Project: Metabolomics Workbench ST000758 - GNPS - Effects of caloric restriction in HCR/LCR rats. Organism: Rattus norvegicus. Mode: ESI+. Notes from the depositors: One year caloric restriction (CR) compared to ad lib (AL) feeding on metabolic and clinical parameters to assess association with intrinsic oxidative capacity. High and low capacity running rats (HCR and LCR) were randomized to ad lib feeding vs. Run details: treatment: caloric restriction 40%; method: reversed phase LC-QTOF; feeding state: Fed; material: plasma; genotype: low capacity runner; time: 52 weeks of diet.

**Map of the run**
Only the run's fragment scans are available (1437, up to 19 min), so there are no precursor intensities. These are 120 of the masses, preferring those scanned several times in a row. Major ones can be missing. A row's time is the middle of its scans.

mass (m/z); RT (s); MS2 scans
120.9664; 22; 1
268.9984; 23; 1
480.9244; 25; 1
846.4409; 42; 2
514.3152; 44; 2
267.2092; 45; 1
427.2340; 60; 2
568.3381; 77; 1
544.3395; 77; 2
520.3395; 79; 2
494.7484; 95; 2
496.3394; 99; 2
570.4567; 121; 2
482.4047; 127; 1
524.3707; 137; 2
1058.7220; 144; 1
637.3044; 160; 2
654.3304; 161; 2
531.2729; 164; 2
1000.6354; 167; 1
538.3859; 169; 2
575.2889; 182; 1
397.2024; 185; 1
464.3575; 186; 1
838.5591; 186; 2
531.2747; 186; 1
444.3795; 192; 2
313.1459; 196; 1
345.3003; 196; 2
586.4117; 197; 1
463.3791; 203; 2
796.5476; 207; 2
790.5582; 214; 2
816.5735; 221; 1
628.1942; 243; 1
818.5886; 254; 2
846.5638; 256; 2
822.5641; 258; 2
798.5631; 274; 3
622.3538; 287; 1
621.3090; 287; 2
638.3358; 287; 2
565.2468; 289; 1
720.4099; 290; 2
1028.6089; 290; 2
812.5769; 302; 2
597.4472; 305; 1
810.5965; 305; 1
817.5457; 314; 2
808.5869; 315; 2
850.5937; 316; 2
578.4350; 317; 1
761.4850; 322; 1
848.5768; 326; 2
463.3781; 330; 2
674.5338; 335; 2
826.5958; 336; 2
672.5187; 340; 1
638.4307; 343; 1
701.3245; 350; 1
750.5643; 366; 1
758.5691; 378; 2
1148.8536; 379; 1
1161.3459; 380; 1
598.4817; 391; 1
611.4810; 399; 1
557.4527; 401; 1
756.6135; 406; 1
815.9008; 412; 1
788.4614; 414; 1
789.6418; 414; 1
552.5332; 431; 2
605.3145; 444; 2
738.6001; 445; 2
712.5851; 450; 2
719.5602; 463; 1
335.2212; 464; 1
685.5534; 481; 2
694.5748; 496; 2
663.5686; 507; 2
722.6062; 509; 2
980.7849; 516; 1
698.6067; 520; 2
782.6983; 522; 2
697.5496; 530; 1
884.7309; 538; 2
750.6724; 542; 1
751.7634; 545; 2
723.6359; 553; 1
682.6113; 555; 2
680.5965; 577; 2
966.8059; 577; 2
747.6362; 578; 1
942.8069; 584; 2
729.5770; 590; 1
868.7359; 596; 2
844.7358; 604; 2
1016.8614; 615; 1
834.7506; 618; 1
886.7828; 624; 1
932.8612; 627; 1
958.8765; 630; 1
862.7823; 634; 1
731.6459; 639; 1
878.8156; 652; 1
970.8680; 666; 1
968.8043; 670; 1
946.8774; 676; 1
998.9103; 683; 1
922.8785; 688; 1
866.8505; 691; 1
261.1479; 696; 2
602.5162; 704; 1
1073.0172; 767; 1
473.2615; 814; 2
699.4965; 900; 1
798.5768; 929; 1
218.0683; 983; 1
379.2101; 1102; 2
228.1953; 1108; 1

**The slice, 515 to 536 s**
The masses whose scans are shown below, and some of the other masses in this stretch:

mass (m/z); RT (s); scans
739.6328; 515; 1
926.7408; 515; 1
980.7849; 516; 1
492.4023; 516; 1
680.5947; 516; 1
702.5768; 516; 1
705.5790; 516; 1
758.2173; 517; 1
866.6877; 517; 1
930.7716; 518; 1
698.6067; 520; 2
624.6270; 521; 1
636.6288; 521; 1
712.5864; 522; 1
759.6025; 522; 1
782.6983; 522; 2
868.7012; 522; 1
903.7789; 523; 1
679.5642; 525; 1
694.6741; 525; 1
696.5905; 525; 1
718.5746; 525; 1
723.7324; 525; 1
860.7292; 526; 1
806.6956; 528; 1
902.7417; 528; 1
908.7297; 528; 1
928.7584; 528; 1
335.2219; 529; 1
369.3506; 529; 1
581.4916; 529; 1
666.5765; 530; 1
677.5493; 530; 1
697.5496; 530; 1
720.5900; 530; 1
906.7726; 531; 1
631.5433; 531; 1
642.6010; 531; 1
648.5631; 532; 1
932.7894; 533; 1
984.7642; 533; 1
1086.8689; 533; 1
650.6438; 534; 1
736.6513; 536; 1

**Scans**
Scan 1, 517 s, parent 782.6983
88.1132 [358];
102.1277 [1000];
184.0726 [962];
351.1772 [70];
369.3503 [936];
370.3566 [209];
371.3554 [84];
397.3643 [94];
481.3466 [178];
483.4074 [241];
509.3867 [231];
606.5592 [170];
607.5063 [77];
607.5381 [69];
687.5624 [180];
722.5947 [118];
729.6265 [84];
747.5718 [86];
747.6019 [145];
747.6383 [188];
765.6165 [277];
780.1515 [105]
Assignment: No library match. No formula scored well. By mass alone: 102.1277 C6H16N+, 88.1132 C5H14N+.

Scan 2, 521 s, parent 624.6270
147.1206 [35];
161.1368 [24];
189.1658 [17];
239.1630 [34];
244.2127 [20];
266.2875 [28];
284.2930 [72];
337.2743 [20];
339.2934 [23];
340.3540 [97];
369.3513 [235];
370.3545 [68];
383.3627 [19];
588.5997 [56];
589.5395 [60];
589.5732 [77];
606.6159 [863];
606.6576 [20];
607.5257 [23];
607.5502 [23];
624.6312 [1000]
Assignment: A weak lead: Cer 40:0;O2, C40H81NO3, [M+H]+. This scan alone may not settle the call.
Annotated peaks: 284.2930 C18H38NO+; 606.6159 C40H80NO2+; 624.6312 C40H82NO3+ (precursor)

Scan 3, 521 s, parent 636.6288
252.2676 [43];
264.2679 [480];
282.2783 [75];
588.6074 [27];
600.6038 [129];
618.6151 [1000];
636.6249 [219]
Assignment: Lipid: Cer 18:1;O2/23:0 (C41H81NO3, [M+H]+). Double-bond positions are not determined.
Annotated peaks: 252.2676 C17H34N+; 264.2679 C18H34N+; 282.2783 C18H36NO+; 600.6038 C41H78NO+; 618.6151 C41H80NO2+; 636.6249 C41H82NO3+ (precursor)

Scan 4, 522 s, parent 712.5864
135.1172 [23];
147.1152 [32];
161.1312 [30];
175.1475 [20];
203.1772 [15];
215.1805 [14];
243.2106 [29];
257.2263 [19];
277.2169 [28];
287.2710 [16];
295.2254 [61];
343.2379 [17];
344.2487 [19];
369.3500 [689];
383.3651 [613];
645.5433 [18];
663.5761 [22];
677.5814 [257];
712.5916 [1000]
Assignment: Best ion formula, uncertain: C45H78NO5+. Another ion of the same compound would help confirm this.
Annotated peaks: 243.2106 C18H27+; 277.2169 C18H29O2+; 295.2254 C18H31O3+; 369.3500 C27H45+; 383.3651 C28H47+; 712.5916 C45H78NO5+ (precursor)

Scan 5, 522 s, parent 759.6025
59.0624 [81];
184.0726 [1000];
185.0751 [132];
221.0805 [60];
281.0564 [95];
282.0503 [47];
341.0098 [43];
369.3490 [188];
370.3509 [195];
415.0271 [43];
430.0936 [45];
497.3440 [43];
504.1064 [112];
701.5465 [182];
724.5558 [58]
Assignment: Ion C42H84N2O7P+, likely [M+H]+ of C42H83N2O7P; structure open.
Annotated peaks: 184.0726 C5H15NO4P+; 221.0805 C12H13O4+; 701.5465 C40H78O7P+

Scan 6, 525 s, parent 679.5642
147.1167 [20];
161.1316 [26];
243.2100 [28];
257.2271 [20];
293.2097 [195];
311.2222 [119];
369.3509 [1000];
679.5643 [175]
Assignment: Composition C45H75O4+; not identified further.
Annotated peaks: 293.2097 C18H29O3+; 311.2222 C18H31O4+; 369.3509 C27H45+; 679.5643 C45H75O4+ (precursor)

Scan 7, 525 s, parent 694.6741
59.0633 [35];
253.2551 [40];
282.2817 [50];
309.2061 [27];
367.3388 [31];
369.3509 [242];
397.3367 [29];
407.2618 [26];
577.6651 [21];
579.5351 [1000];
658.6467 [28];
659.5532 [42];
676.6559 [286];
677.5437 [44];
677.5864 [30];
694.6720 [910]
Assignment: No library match. Ranked ion formulas (unconfirmed): C44H88NO4+ 0.39.

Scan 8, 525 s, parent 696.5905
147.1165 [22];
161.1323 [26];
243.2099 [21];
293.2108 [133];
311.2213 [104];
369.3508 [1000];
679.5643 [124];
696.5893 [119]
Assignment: Ion C45H78NO4+, likely [M+NH4]+ of C45H74O4; structure open. Likely class: Steroids and steroid derivatives.
Annotated peaks: 293.2108 C18H29O3+; 311.2213 C18H31O4+; 369.3508 C27H45+; 679.5643 C45H75O4+; 696.5893 C45H78NO4+ (precursor)

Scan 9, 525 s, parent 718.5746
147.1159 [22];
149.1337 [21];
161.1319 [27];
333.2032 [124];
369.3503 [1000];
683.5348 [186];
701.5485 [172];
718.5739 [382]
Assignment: Composition C45H77NNaO4+; not identified further. Another ion of the same compound would help confirm this.
Annotated peaks: 333.2032 C18H30NaO4+; 701.5485 C45H74NaO4+; 718.5739 C45H77NNaO4+ (precursor)

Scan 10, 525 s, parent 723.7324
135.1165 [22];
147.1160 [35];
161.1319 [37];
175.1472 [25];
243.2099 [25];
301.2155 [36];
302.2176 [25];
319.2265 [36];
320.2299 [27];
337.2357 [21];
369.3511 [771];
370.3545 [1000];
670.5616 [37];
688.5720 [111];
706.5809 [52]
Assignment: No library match. Ranked ion formulas (unconfirmed): C46H95N2O3+ 0.54. The first would be C46H94N2O3 as [M+H]+.

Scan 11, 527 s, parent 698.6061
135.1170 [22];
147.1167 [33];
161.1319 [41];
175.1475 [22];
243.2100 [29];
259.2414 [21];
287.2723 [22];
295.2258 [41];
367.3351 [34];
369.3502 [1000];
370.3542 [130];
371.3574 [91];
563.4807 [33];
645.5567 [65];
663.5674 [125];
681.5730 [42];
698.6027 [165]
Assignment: Ion C45H80NO4+, likely [M+NH4]+ of C45H76O4; structure open. Likely class: Steroids and steroid derivatives.
Annotated peaks: 161.1319 C12H17+; 295.2258 C18H31O3+; 369.3502 C27H45+; 645.5567 C45H73O2+; 663.5674 C45H75O3+; 698.6027 C45H80NO4+ (precursor)

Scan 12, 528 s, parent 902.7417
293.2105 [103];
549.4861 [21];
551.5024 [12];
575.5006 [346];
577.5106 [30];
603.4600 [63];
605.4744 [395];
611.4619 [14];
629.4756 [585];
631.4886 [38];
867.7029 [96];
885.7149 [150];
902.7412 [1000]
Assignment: Best ion formula, uncertain: C55H100NO8+.
Annotated peaks: 293.2105 C18H29O3+; 575.5006 C37H67O4+; 603.4600 C37H63O6+; 605.4744 C37H65O6+; 629.4756 C39H65O6+; 631.4886 C39H67O6+; 867.7029 C55H95O7+; 885.7149 C55H97O8+; 902.7412 C55H100NO8+ (precursor)

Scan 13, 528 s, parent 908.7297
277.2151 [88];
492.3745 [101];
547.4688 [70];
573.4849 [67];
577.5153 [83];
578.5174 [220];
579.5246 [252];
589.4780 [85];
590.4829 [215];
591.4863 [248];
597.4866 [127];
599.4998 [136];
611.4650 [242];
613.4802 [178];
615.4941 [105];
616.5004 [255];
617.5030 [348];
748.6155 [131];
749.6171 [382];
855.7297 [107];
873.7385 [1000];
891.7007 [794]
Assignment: Best ion formula, uncertain: C57H98NO7+. Likely class: Glycerolipids. This scan alone may not settle the call.
Annotated peaks: 277.2151 C18H29O2+; 492.3745 C37H48+•; 547.4688 C35H63O4+; 573.4849 C37H65O4+; 577.5153 C37H69O4+; 578.5174 C36H68NO4+; 591.4863 C36H65NO5+•; 597.4866 C39H65O4+; 599.4998 C39H67O4+; 611.4650 C39H63O5+; 613.4802 C39H65O5+; 615.4941 C39H67O5+; 617.5030 C38H67NO5+•; 749.6171 C45H83NO7+•; 855.7297 C54H97NO6+•

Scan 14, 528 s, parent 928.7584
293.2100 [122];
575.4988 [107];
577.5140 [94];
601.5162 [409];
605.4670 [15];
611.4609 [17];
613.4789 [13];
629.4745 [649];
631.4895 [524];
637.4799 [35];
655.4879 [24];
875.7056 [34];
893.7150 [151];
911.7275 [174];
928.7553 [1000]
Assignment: Composition C57H102NO8+; not identified further.
Annotated peaks: 293.2100 C18H29O3+; 601.5162 C39H69O4+; 629.4745 C39H65O6+; 631.4895 C39H67O6+; 911.7275 C57H99O8+; 928.7553 C57H102NO8+ (precursor)

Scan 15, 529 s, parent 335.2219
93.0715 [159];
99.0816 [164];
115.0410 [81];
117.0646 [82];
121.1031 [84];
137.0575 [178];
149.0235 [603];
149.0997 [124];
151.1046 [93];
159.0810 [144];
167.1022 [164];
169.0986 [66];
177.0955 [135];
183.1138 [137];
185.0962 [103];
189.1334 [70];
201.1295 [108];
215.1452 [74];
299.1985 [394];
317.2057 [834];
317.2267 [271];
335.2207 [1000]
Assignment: Ion C20H31O4+, likely [M+H]+ of C20H30O4; structure open.

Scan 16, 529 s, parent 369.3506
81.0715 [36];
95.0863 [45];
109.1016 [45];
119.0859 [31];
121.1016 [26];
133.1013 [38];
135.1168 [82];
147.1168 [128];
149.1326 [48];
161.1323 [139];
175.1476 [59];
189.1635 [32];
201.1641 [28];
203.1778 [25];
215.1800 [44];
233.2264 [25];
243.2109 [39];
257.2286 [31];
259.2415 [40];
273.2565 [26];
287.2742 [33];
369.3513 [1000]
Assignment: Composition C27H45+; not identified further. Likely class: Steroids and steroid derivatives. May be an in-source fragment.
Annotated peaks: 95.0863 C7H11+; 109.1016 C8H13+; 119.0859 C9H11+; 121.1016 C9H13+; 133.1013 C10H13+; 135.1168 C10H15+; 147.1168 C11H15+; 149.1326 C11H17+; 161.1323 C12H17+; 175.1476 C13H19+; 189.1635 C14H21+; 201.1641 C15H21+; 215.1800 C16H23+; 233.2264 C17H29+; 243.2109 C18H27+; 259.2415 C19H31+; 273.2565 C20H33+; 287.2742 C21H35+; 369.3513 C27H45+ (precursor)

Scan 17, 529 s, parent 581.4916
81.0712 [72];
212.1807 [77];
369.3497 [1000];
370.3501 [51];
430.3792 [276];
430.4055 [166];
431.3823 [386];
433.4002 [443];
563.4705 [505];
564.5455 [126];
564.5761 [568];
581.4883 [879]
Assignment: Best ion formula, uncertain: C37H66NaO3+. Another ion of the same compound would help confirm this.

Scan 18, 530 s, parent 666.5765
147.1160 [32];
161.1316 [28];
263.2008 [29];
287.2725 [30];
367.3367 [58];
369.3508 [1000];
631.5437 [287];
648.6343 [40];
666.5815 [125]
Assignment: Ion C44H76NO3+, likely [M+NH4]+ of C44H72O3; structure open. Likely class: Steroids and steroid derivatives.
Annotated peaks: 367.3367 C27H43+; 369.3508 C27H45+; 631.5437 C44H71O2+; 666.5815 C44H76NO3+ (precursor)
Candidates for C44H72O3 [M+NH4]+, with the chance of each: CCCCCc1ccc(CCCCCCCC(=O)OC2CCC3(C)C(=CCC4C3CCC3(C)C(C(C)CCCC(C)C)CCC43)C2)o1: 11%; CCCCCc1cc(C)c(CCCCCCC(=O)OC2CCC3(C)C(=CCC4C3CCC3(C)C(C(C)CCCC(C)C)CCC43)C2)o1: 5%; CCCc1cc(C)c(CCCCCCCCC(=O)OC2CCC3(C)C(=CCC4C3CCC3(C)C(C(C)CCCC(C)C)CCC43)C2)o1: 5%; CCCCCCCc1cc(C)c(CCCCC(=O)OC2CCC3(C)C(=CCC4C3CCC3(C)C(C(C)CCCC(C)C)CCC43)C2)o1: 5%; none of these: 74%

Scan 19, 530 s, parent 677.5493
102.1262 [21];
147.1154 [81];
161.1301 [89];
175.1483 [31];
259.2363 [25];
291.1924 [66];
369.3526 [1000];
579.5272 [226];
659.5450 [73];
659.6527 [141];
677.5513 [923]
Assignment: Best ion formula, uncertain: C45H73O4+. Likely class: Steroids and steroid derivatives.
Annotated peaks: 369.3526 C27H45+; 677.5513 C45H73O4+ (precursor)

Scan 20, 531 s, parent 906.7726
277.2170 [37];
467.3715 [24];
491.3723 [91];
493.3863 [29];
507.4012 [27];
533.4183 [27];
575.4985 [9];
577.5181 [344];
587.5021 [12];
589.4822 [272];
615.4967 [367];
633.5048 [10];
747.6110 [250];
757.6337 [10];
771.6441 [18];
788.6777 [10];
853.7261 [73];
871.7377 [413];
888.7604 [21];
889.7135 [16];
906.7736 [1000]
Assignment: Best ion formula, uncertain: C55H104NO8+.
Annotated peaks: 277.2170 C18H29O2+; 467.3715 C28H51O5+; 491.3723 C30H51O5+; 507.4012 C31H55O5+; 533.4183 C33H57O5+; 577.5181 C37H69O4+; 589.4822 C37H65O5+; 747.6110 C46H83O7+; 853.7261 C55H97O6+; 871.7377 C55H99O7+; 888.7604 C55H102NO7+; 906.7736 C55H104NO8+ (precursor)

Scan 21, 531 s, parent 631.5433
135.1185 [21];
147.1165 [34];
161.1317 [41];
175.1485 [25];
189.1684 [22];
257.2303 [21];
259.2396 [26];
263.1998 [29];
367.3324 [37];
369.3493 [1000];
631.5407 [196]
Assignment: Appears at about the same time as scan 18, and the two masses fit one molecule, C44H72O3, as [M+NH4]+ there and [M+H-H2O]+ here. Going by this scan only: A weak lead: CE 17:4, C44H70O2, [M+H]+.
Annotated peaks: 161.1317 C12H17+; 369.3493 C27H45+; 631.5407 C44H71O2+ (precursor)

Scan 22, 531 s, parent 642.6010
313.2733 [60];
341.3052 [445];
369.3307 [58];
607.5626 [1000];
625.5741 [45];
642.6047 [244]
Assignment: Level 3: DG 18:0_18:0 | C39H76O5 | [M+NH4]+.
Annotated peaks: 313.2733 C19H37O3+; 341.3052 C21H41O3+; 607.5626 C39H75O4+; 625.5741 C39H77O5+; 642.6047 C39H80NO5+ (precursor)

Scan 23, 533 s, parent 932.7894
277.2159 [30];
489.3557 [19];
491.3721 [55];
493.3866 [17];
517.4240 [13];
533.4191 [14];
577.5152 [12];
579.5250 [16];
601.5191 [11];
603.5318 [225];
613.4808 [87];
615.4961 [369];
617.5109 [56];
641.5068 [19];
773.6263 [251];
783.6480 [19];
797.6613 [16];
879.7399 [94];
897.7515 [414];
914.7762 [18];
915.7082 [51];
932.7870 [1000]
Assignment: Level 3: C57H102O8 | [M+NH4]+ | TG 54:4;O2 or isomer.
Annotated peaks: 277.2159 C18H29O2+; 491.3721 C30H51O5+; 603.5318 C39H71O4+; 897.7515 C57H101O7+; 932.7870 C57H106NO8+ (precursor)

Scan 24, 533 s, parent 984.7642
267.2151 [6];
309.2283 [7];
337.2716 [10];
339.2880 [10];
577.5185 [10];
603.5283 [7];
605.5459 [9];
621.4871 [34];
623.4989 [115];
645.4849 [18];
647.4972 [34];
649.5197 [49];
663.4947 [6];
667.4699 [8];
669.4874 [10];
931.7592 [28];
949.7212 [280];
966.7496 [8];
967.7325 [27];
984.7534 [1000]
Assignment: Best ion formula, uncertain: C63H102NO7+.
Annotated peaks: 621.4871 C41H65O4+; 623.4989 C41H67O4+; 645.4849 C43H65O4+; 649.5197 C43H69O4+; 949.7212 C63H97O6+; 967.7325 C63H99O7+

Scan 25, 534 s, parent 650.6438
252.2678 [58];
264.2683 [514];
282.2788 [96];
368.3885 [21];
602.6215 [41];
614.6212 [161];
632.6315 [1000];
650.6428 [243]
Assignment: Cer 18:1;O2/24:0, C42H83NO3, [M+H]+; ceramide by its class-specific fragments.
Annotated peaks: 252.2678 C17H34N+; 264.2683 C18H34N+; 282.2788 C18H36NO+; 602.6215 C41H80NO+; 614.6212 C42H80NO+; 632.6315 C42H82NO2+; 650.6428 C42H84NO3+ (precursor)

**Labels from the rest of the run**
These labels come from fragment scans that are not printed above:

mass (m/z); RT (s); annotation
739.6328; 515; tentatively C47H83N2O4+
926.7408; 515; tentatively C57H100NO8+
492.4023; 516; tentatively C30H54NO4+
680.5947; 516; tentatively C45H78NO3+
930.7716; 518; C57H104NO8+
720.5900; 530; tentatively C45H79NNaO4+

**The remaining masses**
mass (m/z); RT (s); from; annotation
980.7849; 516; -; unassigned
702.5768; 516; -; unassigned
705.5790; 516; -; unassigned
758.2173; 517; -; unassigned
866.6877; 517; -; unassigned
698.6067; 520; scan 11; probably C45H76O4 [M+NH4]+
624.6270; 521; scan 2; tentatively Cer 40:0;O2, C40H81NO3 [M+H]+
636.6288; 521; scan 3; Cer 18:1;O2/23:0, C41H81NO3 [M+H]+
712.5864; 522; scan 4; tentatively C45H78NO5+
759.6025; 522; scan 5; probably C42H83N2O7P [M+H]+
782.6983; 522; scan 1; unassigned
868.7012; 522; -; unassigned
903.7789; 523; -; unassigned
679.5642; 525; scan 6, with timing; probably [M+H]+ of the molecule that gives 696.5905 (C45H74O4)
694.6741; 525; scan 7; unassigned
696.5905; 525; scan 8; probably C45H74O4 [M+NH4]+
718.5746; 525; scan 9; probably C45H77NNaO4+
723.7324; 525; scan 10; unassigned
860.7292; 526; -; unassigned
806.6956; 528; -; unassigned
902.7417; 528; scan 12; tentatively C55H100NO8+
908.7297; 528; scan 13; tentatively C57H98NO7+
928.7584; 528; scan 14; C57H102NO8+
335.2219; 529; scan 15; probably C20H30O4 [M+H]+
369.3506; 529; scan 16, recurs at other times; C27H45+ (perhaps background, or a peak's tail)
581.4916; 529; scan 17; tentatively C37H66NaO3+
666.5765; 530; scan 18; probably C44H72O3 [M+NH4]+
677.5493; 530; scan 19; tentatively C45H73O4+
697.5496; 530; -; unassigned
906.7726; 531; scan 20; tentatively C55H104NO8+
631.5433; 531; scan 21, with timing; tentatively CE 17:4, C44H70O2 [M+H]+, though it may just be [M+H-H2O]+ of the molecule that gives 666.5765 (C44H72O3)
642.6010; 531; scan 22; DG 18:0_18:0, C39H76O5 [M+NH4]+
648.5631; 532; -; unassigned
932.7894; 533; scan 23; tentatively TG 54:4;O2 or an isomer, C57H102O8 [M+NH4]+
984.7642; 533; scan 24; tentatively C63H102NO7+
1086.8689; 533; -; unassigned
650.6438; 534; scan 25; Cer 18:1;O2/24:0, C42H83NO3 [M+H]+
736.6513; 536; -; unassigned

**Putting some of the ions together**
- At 525 s, 2 masses probably come from one molecule, C45H74O4: 696.5905 [M+NH4]+ and 679.5642 [M+H]+.